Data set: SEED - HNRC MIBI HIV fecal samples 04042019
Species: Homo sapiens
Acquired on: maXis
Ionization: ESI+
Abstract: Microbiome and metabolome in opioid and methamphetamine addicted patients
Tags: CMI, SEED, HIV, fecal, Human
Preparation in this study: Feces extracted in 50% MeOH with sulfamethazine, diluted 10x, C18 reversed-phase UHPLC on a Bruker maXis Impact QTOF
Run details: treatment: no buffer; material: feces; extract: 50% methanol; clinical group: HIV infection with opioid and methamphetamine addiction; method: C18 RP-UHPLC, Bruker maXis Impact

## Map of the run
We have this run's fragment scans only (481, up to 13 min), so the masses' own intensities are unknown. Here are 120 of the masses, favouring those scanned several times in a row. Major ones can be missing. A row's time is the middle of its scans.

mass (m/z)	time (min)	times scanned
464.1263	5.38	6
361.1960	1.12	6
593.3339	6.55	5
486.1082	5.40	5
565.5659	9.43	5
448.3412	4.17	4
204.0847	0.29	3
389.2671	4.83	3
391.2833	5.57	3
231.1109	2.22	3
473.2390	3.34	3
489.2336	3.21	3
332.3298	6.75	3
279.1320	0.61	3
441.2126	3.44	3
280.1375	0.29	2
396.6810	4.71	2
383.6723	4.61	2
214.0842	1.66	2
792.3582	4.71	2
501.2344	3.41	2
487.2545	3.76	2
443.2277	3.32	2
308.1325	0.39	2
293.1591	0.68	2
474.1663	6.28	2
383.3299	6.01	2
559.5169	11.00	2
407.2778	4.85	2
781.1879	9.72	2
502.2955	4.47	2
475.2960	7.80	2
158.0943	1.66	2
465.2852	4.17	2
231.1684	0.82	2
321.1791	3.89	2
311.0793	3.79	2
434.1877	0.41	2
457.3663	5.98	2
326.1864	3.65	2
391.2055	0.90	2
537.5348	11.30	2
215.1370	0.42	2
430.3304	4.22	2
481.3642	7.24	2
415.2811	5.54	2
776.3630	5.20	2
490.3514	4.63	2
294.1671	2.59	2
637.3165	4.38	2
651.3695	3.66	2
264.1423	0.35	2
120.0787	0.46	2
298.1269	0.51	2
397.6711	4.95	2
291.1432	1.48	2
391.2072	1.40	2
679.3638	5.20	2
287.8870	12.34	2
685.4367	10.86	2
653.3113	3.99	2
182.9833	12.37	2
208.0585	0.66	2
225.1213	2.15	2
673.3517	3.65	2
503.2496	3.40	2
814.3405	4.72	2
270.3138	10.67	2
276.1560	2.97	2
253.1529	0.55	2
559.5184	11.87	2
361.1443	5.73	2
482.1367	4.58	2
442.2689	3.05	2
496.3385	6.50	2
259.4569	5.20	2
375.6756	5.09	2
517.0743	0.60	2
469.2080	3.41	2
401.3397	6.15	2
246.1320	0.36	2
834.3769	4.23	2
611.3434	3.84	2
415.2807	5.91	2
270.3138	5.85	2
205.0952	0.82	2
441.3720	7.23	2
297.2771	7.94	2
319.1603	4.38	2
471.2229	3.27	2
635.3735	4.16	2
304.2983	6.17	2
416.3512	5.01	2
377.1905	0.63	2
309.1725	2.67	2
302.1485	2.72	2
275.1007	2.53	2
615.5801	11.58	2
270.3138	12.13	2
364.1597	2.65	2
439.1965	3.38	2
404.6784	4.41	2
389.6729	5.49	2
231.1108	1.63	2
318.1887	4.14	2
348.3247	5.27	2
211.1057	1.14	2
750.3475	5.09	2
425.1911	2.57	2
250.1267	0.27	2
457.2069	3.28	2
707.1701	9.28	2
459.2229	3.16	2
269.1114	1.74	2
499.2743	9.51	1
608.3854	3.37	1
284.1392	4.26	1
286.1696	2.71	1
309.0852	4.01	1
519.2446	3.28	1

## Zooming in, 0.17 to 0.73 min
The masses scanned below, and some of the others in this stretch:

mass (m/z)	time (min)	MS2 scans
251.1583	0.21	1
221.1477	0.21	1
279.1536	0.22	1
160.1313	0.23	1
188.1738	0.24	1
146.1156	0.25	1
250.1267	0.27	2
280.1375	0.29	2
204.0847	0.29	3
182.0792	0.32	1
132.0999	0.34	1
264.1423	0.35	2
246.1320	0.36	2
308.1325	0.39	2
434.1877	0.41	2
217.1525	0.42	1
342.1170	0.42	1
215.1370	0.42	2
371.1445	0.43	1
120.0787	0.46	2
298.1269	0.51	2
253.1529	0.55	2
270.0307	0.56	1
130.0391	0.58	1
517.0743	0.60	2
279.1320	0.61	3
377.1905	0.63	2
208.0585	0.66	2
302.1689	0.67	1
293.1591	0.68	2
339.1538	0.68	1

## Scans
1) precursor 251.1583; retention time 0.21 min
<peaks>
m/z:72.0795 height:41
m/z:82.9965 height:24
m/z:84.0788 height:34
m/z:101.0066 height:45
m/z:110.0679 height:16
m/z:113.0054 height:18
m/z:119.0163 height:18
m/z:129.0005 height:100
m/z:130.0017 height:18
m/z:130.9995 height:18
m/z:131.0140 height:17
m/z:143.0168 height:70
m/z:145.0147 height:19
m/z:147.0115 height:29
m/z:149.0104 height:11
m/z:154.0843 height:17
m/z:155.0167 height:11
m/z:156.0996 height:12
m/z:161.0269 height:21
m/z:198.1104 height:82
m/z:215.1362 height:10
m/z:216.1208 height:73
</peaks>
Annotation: The ion is C10H23N2O5+. A better scan would help confirm this. Much of the strong signal is not assigned to this ion.

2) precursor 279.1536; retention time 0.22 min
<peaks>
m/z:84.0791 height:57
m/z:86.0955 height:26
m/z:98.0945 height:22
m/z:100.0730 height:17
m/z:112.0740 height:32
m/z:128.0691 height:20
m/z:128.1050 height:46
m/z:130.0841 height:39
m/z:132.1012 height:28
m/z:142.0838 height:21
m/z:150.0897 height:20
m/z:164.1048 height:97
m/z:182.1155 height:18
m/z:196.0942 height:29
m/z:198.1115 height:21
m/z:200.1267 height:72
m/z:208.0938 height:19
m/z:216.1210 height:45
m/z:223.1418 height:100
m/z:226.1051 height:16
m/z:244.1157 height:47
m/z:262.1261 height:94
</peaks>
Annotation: Ion C11H23N2O6+, likely [M+H]+ of C11H22N2O6; structure open. (p = 0.89). Likely class: Carboxylic acids and derivatives. A better scan would help confirm this.
Candidates for C11H22N2O6 [M+H]+, with the chance of each:
NC(CCCCNCC(=O)C(O)C(O)CO)C(=O)O (0.32)
NC(CCCCNCC1(O)OCC(O)C1O)C(=O)O (0.19)
not listed (0.49)
Peak formulas, by exact mass:
84.0791 C5H10N+
86.0955 C5H12N+
98.0945 C6H12N+
112.0740 C6H10NO+
128.0691 C6H10NO2+
128.1050 C7H14NO+
130.0841 C6H12NO2+
132.1012 C6H14NO2+
142.0838 C7H12NO2+
150.0897 C9H12NO+
164.1048 C10H14NO+
182.1155 C10H16NO2+
196.0942 C10H14NO3+
198.1115 C10H16NO3+
200.1267 C10H18NO3+ (loss of CH5NO3)
208.0938 C11H14NO3+
216.1210 C10H18NO4+ (loss of CH5NO2)
226.1051 C11H16NO4+ (loss of 2 H2O + NH3)
244.1157 C11H18NO5+ (loss of H2O + NH3)
262.1261 C11H20NO6+ (loss of NH3)

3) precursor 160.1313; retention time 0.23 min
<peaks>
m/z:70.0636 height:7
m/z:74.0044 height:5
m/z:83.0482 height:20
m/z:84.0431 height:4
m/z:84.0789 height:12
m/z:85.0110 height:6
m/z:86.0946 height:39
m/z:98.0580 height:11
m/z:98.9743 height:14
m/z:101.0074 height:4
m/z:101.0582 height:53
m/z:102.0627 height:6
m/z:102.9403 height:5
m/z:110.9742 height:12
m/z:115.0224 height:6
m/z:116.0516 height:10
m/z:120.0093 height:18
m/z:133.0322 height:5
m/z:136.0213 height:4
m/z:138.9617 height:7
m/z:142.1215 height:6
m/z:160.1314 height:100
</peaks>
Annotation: The ion is C8H18NO2+. A better scan would help confirm this. (p = 0.92).
Peak formulas, by exact mass:
70.0636 C4H8N+ (loss of C4H10O2)
83.0482 C5H7O+
84.0431 C4H6NO+
84.0789 C5H10N+ (loss of C3H8O2)
86.0946 C5H12N+ (loss of C3H6O2)
98.0580 C5H8NO+
101.0582 C5H9O2+ (loss of C3H9N)
142.1215 C8H16NO+ (loss of H2O)
160.1314 precursor

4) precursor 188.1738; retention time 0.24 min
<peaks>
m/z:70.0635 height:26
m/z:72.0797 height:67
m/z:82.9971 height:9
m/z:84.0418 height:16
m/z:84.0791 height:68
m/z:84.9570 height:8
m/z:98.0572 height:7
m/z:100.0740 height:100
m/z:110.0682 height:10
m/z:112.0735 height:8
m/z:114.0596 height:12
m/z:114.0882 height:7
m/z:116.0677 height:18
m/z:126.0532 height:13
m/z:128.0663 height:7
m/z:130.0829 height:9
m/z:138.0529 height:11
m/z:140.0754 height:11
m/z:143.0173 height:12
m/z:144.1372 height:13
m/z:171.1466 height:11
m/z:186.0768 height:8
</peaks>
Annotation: Tentatively N1-Acetylspermidine, CC(=O)NCCCNCCCCN or a related isomer (C9H21N3O, [M+H]+). A better scan would help confirm this. (p = 0.55).
Candidates for C9H21N3O [M+H]+, with the chance of each:
N1-Acetylspermidine, CC(=O)NCCCNCCCCN (0.10)
not listed (0.90)
Peak formulas, by exact mass:
70.0635 C4H8N+
72.0797 C4H10N+
84.0791 C5H10N+
100.0740 C5H10NO+ (loss of C4H12N2)
144.1372 C8H18NO+ (loss of CH4N2)
171.1466 C9H19N2O+ (loss of NH3)

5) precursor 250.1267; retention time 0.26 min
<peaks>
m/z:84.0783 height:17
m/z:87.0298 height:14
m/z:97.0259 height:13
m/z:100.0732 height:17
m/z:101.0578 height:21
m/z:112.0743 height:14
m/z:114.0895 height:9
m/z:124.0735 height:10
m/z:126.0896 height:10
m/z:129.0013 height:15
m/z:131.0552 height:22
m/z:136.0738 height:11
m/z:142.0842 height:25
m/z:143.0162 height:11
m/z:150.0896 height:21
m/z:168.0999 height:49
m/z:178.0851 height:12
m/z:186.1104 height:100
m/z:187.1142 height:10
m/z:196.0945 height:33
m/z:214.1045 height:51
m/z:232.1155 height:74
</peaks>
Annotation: Ion C10H20NO6+, likely [M+H]+ of C10H19NO6; structure open. (p = 0.98).
Candidates for C10H19NO6 [M+H]+, with the chance of each:
O=C(O)CCCCNCC(=O)C(O)C(O)CO (in silico) (0.06)
O=C(O)CCCCNCC1(O)OCC(O)C1O (0.05)
not listed (0.89)
Peak formulas, by exact mass:
101.0578 C5H9O2+
112.0743 C6H10NO+
114.0895 C6H12NO+
124.0735 C7H10NO+
126.0896 C7H12NO+
136.0738 C8H10NO+
142.0842 C7H12NO2+
150.0896 C9H12NO+
168.0999 C9H14NO2+
178.0851 C10H12NO2+
186.1104 C9H16NO3+ (loss of CH2O2 + H2O)
196.0945 C10H14NO3+ (loss of 3 H2O)
214.1045 C10H16NO4+ (loss of 2 H2O)
232.1155 C10H18NO5+ (loss of H2O)

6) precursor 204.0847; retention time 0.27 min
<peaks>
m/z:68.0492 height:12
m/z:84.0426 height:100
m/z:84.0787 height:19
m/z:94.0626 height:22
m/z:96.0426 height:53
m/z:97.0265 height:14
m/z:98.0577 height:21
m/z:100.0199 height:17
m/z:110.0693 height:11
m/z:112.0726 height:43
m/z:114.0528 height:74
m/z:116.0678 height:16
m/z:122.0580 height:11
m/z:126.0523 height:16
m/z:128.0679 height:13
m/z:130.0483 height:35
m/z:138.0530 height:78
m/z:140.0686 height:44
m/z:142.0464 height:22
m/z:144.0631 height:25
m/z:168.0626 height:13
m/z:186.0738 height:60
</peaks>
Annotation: Ion C8H14NO5+, likely [M+H]+ of C8H13NO5; structure open. (p = 0.93). Likely class: Carboxylic acids and derivatives.
Candidates for C8H13NO5 [M+H]+, with the chance of each:
1-(2,3-dihydroxypropyl)-5-oxopyrrolidine-2-carboxylic acid, O=C(O)C1CCC(=O)N1CC(O)CO (0.52)
3-hydroxy-2-(4-hydroxy-2-oxopyrrolidin-1-yl)butanoic acid, CC(O)C(C(=O)O)N1CC(O)CC1=O (0.04)
O=C(O)CN1C(=O)CCC1C(O)CO (in silico) (0.03)
not listed (0.41)
Peak formulas, by exact mass:
68.0492 C4H6N+
84.0426 C4H6NO+
96.0426 C5H6NO+
97.0265 C5H5O2+
114.0528 C5H8NO2+ (loss of C3H6O3)
122.0580 C7H8NO+
130.0483 C5H8NO3+ (loss of C3H6O2)
138.0530 C7H8NO2+
140.0686 C7H10NO2+ (loss of CH2O2 + H2O)
144.0631 C6H10NO3+ (loss of C2H4O2)
168.0626 C8H10NO3+ (loss of 2 H2O)
186.0738 C8H12NO4+ (loss of H2O)

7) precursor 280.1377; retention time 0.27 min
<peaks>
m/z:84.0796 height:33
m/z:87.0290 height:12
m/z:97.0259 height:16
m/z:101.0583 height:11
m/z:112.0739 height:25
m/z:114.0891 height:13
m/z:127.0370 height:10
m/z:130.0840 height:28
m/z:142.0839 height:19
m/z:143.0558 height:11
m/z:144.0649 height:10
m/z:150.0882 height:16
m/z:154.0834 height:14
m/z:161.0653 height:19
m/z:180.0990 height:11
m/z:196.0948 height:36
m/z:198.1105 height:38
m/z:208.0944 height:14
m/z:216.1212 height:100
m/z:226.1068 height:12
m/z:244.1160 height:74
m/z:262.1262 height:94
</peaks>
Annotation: Ion C11H22NO7+, likely [M+H]+ of C11H21NO7; structure open. (p = 0.96). Likely class: Carboxylic acids and derivatives.
Candidates for C11H21NO7 [M+H]+, with the chance of each:
CC(C)C(NCC(=O)C(O)C(O)C(O)CO)C(=O)O (0.22)
N-(1-Deoxy-1-fructosyl)valine, CC(C)C(NCC1(O)OC(CO)C(O)C1O)C(=O)O (0.20)
N-(1-deoxy-fructopyranos-1-yl)-valine betaine, CC(C)C(NCC1(O)OCC(O)C(O)C1O)C(=O)O (0.19)
CC(C)C(NC(C=O)C(O)C(O)C(O)CO)C(=O)O (0.08)
not listed (0.31)
Peak formulas, by exact mass:
84.0796 C5H10N+
101.0583 C5H9O2+
112.0739 C6H10NO+
114.0891 C6H12NO+
127.0370 C6H7O3+
130.0840 C6H12NO2+
142.0839 C7H12NO2+
144.0649 C6H10NO3+
154.0834 C8H12NO2+
180.0990 C10H14NO2+
196.0948 C10H14NO3+
198.1105 C10H16NO3+
208.0944 C11H14NO3+
216.1212 C10H18NO4+ (loss of CH2O2 + H2O)
244.1160 C11H18NO5+ (loss of 2 H2O)
262.1262 C11H20NO6+ (loss of H2O)

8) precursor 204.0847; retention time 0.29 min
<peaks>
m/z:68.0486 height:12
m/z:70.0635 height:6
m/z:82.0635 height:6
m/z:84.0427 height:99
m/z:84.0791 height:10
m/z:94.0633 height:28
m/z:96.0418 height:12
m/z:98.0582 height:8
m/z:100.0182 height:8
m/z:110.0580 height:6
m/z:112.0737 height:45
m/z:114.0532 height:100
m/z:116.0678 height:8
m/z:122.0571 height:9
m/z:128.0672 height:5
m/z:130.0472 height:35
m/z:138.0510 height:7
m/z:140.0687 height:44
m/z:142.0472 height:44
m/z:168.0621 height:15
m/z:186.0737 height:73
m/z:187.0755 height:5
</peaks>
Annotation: [M+H]+ of C8H13NO5; best candidate, uncertain: 1-(2,3-dihydroxypropyl)-5-oxopyrrolidine-2-carboxylic acid, O=C(O)C1CCC(=O)N1CC(O)CO. (p = 0.52).
Candidates for C8H13NO5 [M+H]+, with the chance of each:
1-(2,3-dihydroxypropyl)-5-oxopyrrolidine-2-carboxylic acid, O=C(O)C1CCC(=O)N1CC(O)CO (0.52)
3-hydroxy-2-(4-hydroxy-2-oxopyrrolidin-1-yl)butanoic acid, CC(O)C(C(=O)O)N1CC(O)CC1=O (0.04)
O=C(O)CN1C(=O)CCC1C(O)CO (in silico) (0.03)
not listed (0.41)
Peak formulas, by exact mass:
68.0486 C4H6N+
70.0635 C4H8N+
82.0635 C5H8N+
84.0427 C4H6NO+
84.0791 C5H10N+
94.0633 C6H8N+
98.0582 C5H8NO+
110.0580 C6H8NO+ (loss of C2H6O4)
112.0737 C6H10NO+ (loss of C2H4O4)
114.0532 C5H8NO2+ (loss of C3H6O3)
140.0687 C7H10NO2+ (loss of CH2O2 + H2O)
142.0472 C6H8NO3+ (loss of C2H6O2)
186.0737 C8H12NO4+ (loss of H2O)

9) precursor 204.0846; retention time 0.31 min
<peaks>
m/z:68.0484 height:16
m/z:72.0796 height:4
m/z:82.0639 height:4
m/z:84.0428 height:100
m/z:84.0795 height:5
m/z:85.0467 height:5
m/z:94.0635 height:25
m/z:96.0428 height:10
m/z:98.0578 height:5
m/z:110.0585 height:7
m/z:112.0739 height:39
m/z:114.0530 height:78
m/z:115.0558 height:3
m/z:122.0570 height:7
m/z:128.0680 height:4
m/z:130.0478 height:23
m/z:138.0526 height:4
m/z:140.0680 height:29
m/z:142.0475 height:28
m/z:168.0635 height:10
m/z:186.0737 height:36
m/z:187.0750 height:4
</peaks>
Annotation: [M+H]+ of C8H13NO5; best candidate, uncertain: 1-(2,3-dihydroxypropyl)-5-oxopyrrolidine-2-carboxylic acid, O=C(O)C1CCC(=O)N1CC(O)CO. (p = 0.52). Likely class: Carboxylic acids and derivatives.
Candidates for C8H13NO5 [M+H]+, with the chance of each:
1-(2,3-dihydroxypropyl)-5-oxopyrrolidine-2-carboxylic acid, O=C(O)C1CCC(=O)N1CC(O)CO (0.52)
3-hydroxy-2-(4-hydroxy-2-oxopyrrolidin-1-yl)butanoic acid, CC(O)C(C(=O)O)N1CC(O)CC1=O (0.04)
O=C(O)CN1C(=O)CCC1C(O)CO (in silico) (0.03)
not listed (0.41)
Peak formulas, by exact mass:
68.0484 C4H6N+
82.0639 C5H8N+
84.0428 C4H6NO+
84.0795 C5H10N+
94.0635 C6H8N+
96.0428 C5H6NO+
110.0585 C6H8NO+ (loss of C2H6O4)
112.0739 C6H10NO+ (loss of C2H4O4)
114.0530 C5H8NO2+ (loss of C3H6O3)
130.0478 C5H8NO3+ (loss of C3H6O2)
138.0526 C7H8NO2+
140.0680 C7H10NO2+ (loss of CH2O2 + H2O)
142.0475 C6H8NO3+ (loss of C2H6O2)
168.0635 C8H10NO3+ (loss of 2 H2O)
186.0737 C8H12NO4+ (loss of H2O)

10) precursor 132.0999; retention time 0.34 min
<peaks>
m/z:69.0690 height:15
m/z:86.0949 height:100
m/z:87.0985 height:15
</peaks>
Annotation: Ion C6H14NO2+, likely [M+H]+ of C6H13NO2; structure open. (p = 0.75).
Candidates for C6H13NO2 [M+H]+, with the chance of each:
Isoleucine, CCC(C)C(N)C(=O)O (0.18)
Leucine, CC(C)CC(N)C(=O)O (0.08)
Norleucine, CCCCC(N)C(=O)O (0.05)
not listed (0.69)
Peak formulas, by exact mass:
69.0690 C5H9+ (loss of CH5NO2)
86.0949 C5H12N+ (loss of CH2O2)

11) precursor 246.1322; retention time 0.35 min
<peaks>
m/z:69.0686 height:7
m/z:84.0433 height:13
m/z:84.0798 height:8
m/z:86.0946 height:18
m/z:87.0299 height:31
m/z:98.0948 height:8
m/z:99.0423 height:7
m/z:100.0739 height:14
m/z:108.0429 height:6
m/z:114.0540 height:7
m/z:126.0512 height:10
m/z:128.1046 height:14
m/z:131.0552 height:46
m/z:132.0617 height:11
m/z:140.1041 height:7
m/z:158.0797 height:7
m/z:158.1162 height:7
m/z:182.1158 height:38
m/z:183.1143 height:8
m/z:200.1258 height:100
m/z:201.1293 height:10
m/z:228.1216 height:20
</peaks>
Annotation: The ion is C11H20NO5+. (p = 0.99).
Candidates for C11H19NO5 [M+H]+, with the chance of each:
CC(C)CC(C(=O)O)N1CC(O)CC1C(=O)O (0.12)
not listed (0.88)
Peak formulas, by exact mass:
69.0686 C5H9+
84.0433 C4H6NO+
84.0798 C5H10N+
86.0946 C5H12N+
98.0948 C6H12N+
99.0423 C5H7O2+
100.0739 C5H10NO+
108.0429 C6H6NO+
114.0540 C5H8NO2+
128.1046 C7H14NO+
158.0797 C7H12NO3+ (loss of C4H8O2)
158.1162 C8H16NO2+ (loss of C3H4O3)
182.1158 C10H16NO2+ (loss of CH2O2 + H2O)
200.1258 C10H18NO3+ (loss of CH2O2)
228.1216 C11H18NO4+ (loss of H2O)

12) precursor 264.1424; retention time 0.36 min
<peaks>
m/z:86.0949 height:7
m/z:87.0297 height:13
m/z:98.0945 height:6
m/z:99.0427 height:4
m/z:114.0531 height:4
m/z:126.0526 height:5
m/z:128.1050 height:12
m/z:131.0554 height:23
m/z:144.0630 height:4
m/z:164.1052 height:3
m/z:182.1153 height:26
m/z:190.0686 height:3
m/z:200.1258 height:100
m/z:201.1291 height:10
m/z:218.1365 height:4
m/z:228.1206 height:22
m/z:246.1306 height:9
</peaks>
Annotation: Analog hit: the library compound | CC(C)(C)C(N)C(=O)OCC(=O)C(O)C(O)C(O)CO | [M+H]+ | delta -30.0106 | -CH2O. Likely C11H21NO6, observed as [M+H]+. The formula is firmer than the structure.
Peak formulas, by exact mass:
86.0949 C5H12N+
98.0945 C6H12N+
126.0526 C6H8NO2+
128.1050 C7H14NO+
164.1052 C10H14NO+
182.1153 C10H16NO2+
200.1258 C10H18NO3+ (loss of CH2O2 + H2O)
218.1365 C10H20NO4+ (loss of CH2O2)
228.1206 C11H18NO4+ (loss of 2 H2O)
246.1306 C11H20NO5+ (loss of H2O)

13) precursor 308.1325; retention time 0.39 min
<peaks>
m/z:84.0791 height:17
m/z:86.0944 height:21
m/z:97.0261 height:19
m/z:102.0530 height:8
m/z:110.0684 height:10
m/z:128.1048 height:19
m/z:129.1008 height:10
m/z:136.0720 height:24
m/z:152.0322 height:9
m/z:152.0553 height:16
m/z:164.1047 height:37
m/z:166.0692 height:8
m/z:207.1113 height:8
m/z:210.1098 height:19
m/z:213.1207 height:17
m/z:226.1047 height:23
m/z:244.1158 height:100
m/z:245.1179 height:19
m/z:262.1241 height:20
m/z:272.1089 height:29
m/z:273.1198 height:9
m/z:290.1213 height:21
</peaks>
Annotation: Ion C12H22NO8+, likely [M+H]+ of C12H21NO8; structure open. (p = 0.91).
Candidates for C12H21NO8 [M+H]+, with the chance of each:
CC(C)CC(NC(=O)C1OC(O)C(O)C(O)C1O)C(=O)O (in silico) (0.17)
CC(C)CC(NC(=O)C(O)C(O)C(O)C(O)C=O)C(=O)O (in silico) (0.04)
not listed (0.79)
Peak formulas, by exact mass:
84.0791 C5H10N+
102.0530 C4H8NO2+
128.1048 C7H14NO+
152.0322 C7H6NO3+
164.1047 C10H14NO+
166.0692 C5H12NO5+
210.1098 C11H16NO3+
226.1047 C11H16NO4+
244.1158 C11H18NO5+ (loss of CH2O2 + H2O)
262.1241 C11H20NO6+ (loss of CH2O2)
272.1089 C12H18NO6+ (loss of 2 H2O)
290.1213 C12H20NO7+ (loss of H2O)

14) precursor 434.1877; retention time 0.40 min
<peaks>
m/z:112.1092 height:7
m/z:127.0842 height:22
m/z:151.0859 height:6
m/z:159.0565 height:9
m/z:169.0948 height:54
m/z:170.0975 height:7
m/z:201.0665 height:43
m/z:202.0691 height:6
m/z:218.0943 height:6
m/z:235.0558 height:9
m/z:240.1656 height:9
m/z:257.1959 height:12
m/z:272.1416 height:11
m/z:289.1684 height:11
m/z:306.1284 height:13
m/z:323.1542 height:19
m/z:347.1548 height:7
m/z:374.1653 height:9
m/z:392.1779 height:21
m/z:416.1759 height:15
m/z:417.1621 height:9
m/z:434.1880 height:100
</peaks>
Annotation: Neutral losses: H2O to 416.1759, C2H4O2 to 374.1653. Formula candidates: C19H29N3NaO7+, score 0.38; C22H29FN3O3S+, score 0.10. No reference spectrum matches.

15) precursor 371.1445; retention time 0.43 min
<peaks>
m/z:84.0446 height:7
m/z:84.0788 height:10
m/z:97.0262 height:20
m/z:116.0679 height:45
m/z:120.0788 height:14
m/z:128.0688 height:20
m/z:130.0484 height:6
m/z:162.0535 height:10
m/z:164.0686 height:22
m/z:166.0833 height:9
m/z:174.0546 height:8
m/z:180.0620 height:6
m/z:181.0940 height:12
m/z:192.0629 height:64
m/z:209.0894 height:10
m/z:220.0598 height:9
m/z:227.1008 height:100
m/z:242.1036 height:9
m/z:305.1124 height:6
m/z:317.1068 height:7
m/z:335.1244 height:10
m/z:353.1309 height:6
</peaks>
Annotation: Best ion formula, uncertain: C16H23N2O8+. (p = 0.50).
Peak formulas, by exact mass:
84.0788 C5H10N+
120.0788 C8H10N+
128.0688 C6H10NO2+
130.0484 C5H8NO3+
162.0535 C9H8NO2+
164.0686 C9H10NO2+
166.0833 C9H12NO2+
181.0940 C9H13N2O2+
192.0629 C10H10NO3+
209.0894 C10H13N2O3+
227.1008 C10H15N2O4+
353.1309 C16H21N2O7+ (loss of H2O)

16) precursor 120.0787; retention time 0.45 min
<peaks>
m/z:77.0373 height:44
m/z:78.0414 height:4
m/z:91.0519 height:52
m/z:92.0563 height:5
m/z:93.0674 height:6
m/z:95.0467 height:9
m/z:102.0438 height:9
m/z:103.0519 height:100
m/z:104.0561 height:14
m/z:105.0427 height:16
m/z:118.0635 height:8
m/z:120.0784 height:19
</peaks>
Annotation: Neutral losses: NH3 to 103.0519. Small ions: 118.0635 C8H8N+, 77.0373 C6H5+. No formula scored well. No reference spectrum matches.

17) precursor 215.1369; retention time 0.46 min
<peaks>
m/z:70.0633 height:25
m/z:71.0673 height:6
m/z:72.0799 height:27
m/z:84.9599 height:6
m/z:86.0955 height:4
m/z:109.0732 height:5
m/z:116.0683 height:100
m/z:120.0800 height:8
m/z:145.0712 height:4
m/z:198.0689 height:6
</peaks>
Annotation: [M+H]+ of C10H18N2O3; probably Valylproline, CC(C)C(N)C(=O)N1CCCC1C(=O)O or a near isomer. (p = 0.75).
Peak formulas, by exact mass:
70.0633 C4H8N+
72.0799 C4H10N+
86.0955 C5H12N+
116.0683 C5H10NO2+ (loss of C5H9NO)
120.0800 C8H10N+

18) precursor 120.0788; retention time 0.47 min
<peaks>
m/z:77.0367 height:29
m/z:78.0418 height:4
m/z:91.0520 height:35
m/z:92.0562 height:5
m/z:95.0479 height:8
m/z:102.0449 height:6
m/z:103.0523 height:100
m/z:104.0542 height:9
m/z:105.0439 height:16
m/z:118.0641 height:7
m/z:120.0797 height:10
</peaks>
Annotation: Neutral losses: NH3 to 103.0523. Small ions: 118.0641 C8H8N+. No formula scored well. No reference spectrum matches.

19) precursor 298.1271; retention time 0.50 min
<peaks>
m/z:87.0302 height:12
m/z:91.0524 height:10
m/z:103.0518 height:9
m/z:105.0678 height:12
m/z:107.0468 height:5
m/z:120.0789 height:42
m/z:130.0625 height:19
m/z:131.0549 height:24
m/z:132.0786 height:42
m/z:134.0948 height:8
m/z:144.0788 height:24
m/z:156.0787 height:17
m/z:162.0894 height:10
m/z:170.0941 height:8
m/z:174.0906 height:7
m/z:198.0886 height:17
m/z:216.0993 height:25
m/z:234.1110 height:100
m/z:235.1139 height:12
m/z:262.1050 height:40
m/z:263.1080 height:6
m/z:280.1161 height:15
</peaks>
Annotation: Ion C14H20NO6+, likely [M+H]+ of C14H19NO6; structure open. (p = 0.99).
Candidates for C14H19NO6 [M+H]+, with the chance of each:
O=C(O)C(Cc1ccccc1)NCC1(O)OCC(O)C1O (0.28)
O=CC(NC(Cc1ccccc1)C(=O)O)C(O)C(O)CO (in silico) (0.05)
O=C(O)C(Cc1ccccc1)N=CC(O)C(O)C(O)CO (in silico) (0.03)
not listed (0.64)
Peak formulas, by exact mass:
91.0524 C7H7+
105.0678 C8H9+
120.0789 C8H10N+
132.0786 C9H10N+
134.0948 C9H12N+
144.0788 C10H10N+
156.0787 C11H10N+
162.0894 C10H12NO+
170.0941 C12H12N+
198.0886 C13H12NO+
216.0993 C13H14NO2+
234.1110 C13H16NO3+ (loss of CH2O2 + H2O)
262.1050 C14H16NO4+ (loss of 2 H2O)
280.1161 C14H18NO5+ (loss of H2O)

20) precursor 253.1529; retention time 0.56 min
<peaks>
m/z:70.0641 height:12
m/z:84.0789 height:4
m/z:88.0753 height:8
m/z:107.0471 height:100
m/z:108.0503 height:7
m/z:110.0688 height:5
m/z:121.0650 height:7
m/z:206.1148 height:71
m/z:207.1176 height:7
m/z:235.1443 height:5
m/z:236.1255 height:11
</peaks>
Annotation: Best ion formula, uncertain: C13H21N2O3+. (p = 0.70).
Peak formulas, by exact mass:
70.0641 C4H8N+
84.0789 C5H10N+
88.0753 C4H10NO+
107.0471 C7H7O+
206.1148 C12H16NO2+ (loss of CH5NO)
236.1255 C13H18NO3+ (loss of NH3)

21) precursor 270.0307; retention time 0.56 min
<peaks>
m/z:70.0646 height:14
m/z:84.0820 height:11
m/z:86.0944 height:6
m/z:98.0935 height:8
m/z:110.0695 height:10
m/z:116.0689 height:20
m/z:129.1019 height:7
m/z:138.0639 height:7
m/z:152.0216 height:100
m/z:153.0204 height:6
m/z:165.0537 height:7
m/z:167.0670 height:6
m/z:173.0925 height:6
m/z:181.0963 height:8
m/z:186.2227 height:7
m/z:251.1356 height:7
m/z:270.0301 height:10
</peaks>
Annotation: [M+Na]+ of C8H10FN3O3S; best candidate, uncertain: Emtricitabine, Nc1nc(=O)n(C2CSC(CO)O2)cc1F. (p = 0.61).
Candidates for C8H10FN3O3S [M+Na]+, with the chance of each:
Emtricitabine, Nc1nc(=O)n(C2CSC(CO)O2)cc1F (0.61)
Nc1nc(=O)n(C2(CO)OCCS2)cc1F (0.06)
not listed (0.33)
Peak formulas, by exact mass:
70.0646 C4H8N+
110.0695 C5H8N3+
116.0689 C5H10NO2+
138.0639 C6H8N3O+
152.0216 C4H4FN3NaO+
270.0301 precursor

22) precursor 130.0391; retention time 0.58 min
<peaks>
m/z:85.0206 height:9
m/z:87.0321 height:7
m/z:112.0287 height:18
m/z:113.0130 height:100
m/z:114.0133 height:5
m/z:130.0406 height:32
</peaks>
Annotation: Neutral losses: NH3 to 113.0130, H2O to 112.0287. Formula candidates: C7H4N3+, score 0.15. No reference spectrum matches.

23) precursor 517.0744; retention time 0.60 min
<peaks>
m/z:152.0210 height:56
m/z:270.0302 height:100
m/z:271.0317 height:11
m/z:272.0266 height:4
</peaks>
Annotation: Comes out with scan 21, and together they fit one molecule, C8H10FN3O3S, as [M+Na]+ there and [2M+Na]+ here. So this ion is probably C16H20F2N6NaO6S2+.

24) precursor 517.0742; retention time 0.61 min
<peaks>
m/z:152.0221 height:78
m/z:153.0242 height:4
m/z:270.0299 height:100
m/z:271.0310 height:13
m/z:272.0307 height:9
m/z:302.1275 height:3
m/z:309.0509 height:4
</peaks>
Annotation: Comes out with scan 21, and the two masses fit one molecule, C8H10FN3O3S, as [M+Na]+ there and [2M+Na]+ here. The ion is then C16H20F2N6NaO6S2+.

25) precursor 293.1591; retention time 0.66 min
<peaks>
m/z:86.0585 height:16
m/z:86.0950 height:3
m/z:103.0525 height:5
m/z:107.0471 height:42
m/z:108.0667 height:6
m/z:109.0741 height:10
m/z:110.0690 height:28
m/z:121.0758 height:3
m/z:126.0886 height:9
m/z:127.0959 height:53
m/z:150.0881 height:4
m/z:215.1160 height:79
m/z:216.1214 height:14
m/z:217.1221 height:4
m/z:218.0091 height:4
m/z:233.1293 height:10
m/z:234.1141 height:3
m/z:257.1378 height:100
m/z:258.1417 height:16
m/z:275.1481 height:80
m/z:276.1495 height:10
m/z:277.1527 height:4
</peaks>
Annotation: Neutral losses: H2O to 275.1481. Formula candidates: C14H21N4O3+, score 0.71. The first would be C14H20N4O3 as [M+H]+. Assuming C14H21N4O3+: fragment formulas: 275.1481 C14H19N4O2+, 257.1378 C14H17N4O+, 215.1160 C13H15N2O+, 127.0959 C5H11N4+, 110.0690 C5H8N3+, 109.0741 C6H9N2+, 107.0471 C7H7O+, 103.0525 C8H7+, 86.0585 C4H8NO+. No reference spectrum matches.

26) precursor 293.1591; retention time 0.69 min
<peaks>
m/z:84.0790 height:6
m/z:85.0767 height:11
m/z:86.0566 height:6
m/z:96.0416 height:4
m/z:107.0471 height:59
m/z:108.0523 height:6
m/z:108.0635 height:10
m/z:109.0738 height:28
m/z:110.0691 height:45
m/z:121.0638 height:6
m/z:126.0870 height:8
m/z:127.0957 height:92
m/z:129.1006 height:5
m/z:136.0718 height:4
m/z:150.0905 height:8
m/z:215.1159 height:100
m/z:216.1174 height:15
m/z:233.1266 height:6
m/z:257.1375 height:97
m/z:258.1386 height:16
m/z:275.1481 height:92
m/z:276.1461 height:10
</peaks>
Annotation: Neutral losses: 2 H2O to 257.1375. Formula candidates: C14H21N4O3+, score 0.89. The first would be C14H20N4O3 as [M+H]+. Assuming C14H21N4O3+: assigned product ions: 275.1481 C14H19N4O2+, 257.1375 C14H17N4O+, 233.1266 C13H17N2O2+, 215.1159 C13H15N2O+, 150.0905 C9H12NO+, 127.0957 C5H11N4+, 121.0638 C8H9O+, 110.0691 C5H8N3+, 109.0738 C6H9N2+, 108.0635 C3H10NO3+, 107.0471 C7H7O+, 84.0790 C5H10N+. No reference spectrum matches.

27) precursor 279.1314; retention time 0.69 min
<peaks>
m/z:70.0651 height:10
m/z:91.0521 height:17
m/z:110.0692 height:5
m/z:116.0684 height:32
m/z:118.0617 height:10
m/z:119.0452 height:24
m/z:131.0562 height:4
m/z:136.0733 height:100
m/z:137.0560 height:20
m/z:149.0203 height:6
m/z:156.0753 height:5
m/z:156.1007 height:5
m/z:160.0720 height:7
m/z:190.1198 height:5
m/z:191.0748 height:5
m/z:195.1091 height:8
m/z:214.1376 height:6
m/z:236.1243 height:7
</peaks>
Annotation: [M+H]+ of C14H18N2O4; probably tyrosyl-proline, NC(Cc1ccc(O)cc1)C(=O)N1CCCC1C(=O)O or a near isomer. (p = 0.90).
Peak formulas, by exact mass:
70.0651 C4H8N+
91.0521 C7H7+
116.0684 C5H10NO2+
136.0733 C8H10NO+
156.1007 C8H14NO2+
190.1198 C12H16NO+ (loss of C2H3NO3)
236.1243 C13H18NO3+ (loss of HNCO)

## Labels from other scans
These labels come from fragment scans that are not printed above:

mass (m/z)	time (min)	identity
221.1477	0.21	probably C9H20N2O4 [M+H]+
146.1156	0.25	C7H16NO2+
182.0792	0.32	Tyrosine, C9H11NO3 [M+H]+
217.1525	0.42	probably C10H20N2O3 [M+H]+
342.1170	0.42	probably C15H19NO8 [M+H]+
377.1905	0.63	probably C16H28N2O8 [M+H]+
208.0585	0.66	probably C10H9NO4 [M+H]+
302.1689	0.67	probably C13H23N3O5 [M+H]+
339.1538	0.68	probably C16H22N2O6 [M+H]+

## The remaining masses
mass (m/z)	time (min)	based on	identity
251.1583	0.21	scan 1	probably C10H23N2O5+ (the spectrum may be mixed)
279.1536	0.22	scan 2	probably C11H22N2O6 [M+H]+
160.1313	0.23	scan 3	probably C8H18NO2+
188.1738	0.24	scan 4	tentatively N1-Acetylspermidine or an isomer, C9H21N3O [M+H]+
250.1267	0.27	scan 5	probably C10H19NO6 [M+H]+
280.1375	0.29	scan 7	probably C11H21NO7 [M+H]+
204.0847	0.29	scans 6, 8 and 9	tentatively 1-(2,3-dihydroxypropyl)-5-oxopyrrolidine-2-carboxylic acid, C8H13NO5 [M+H]+
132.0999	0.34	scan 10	probably C6H13NO2 [M+H]+
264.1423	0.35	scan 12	probably C11H21NO6 [M+H]+
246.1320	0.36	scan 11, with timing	probably [M+H-H2O]+ of the molecule that gives 264.1423 (C11H21NO6)
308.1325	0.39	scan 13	probably C12H21NO8 [M+H]+
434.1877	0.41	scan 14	no label
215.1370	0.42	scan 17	likely Valylproline or an isomer, C10H18N2O3 [M+H]+
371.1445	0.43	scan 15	tentatively C16H23N2O8+
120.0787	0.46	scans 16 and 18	no label
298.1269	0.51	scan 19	probably C14H19NO6 [M+H]+
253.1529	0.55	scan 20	tentatively C13H21N2O3+
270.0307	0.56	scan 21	tentatively Emtricitabine, C8H10FN3O3S [M+Na]+
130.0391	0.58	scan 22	no label
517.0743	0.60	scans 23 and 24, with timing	probably [2M+Na]+ of the molecule that gives 270.0307 (tentatively Emtricitabine)
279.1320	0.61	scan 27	likely tyrosyl-proline or an isomer, C14H18N2O4 [M+H]+
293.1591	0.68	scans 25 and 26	no label

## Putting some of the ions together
- At 0.35 min, 2 masses probably come from one molecule, C11H21NO6: 264.1423 [M+H]+ and 246.1320 [M+H-H2O]+.
- At 0.56 min, 2 masses probably come from one molecule, tentatively Emtricitabine (C8H10FN3O3S): 270.0307 [M+Na]+ and 517.0743 [2M+Na]+.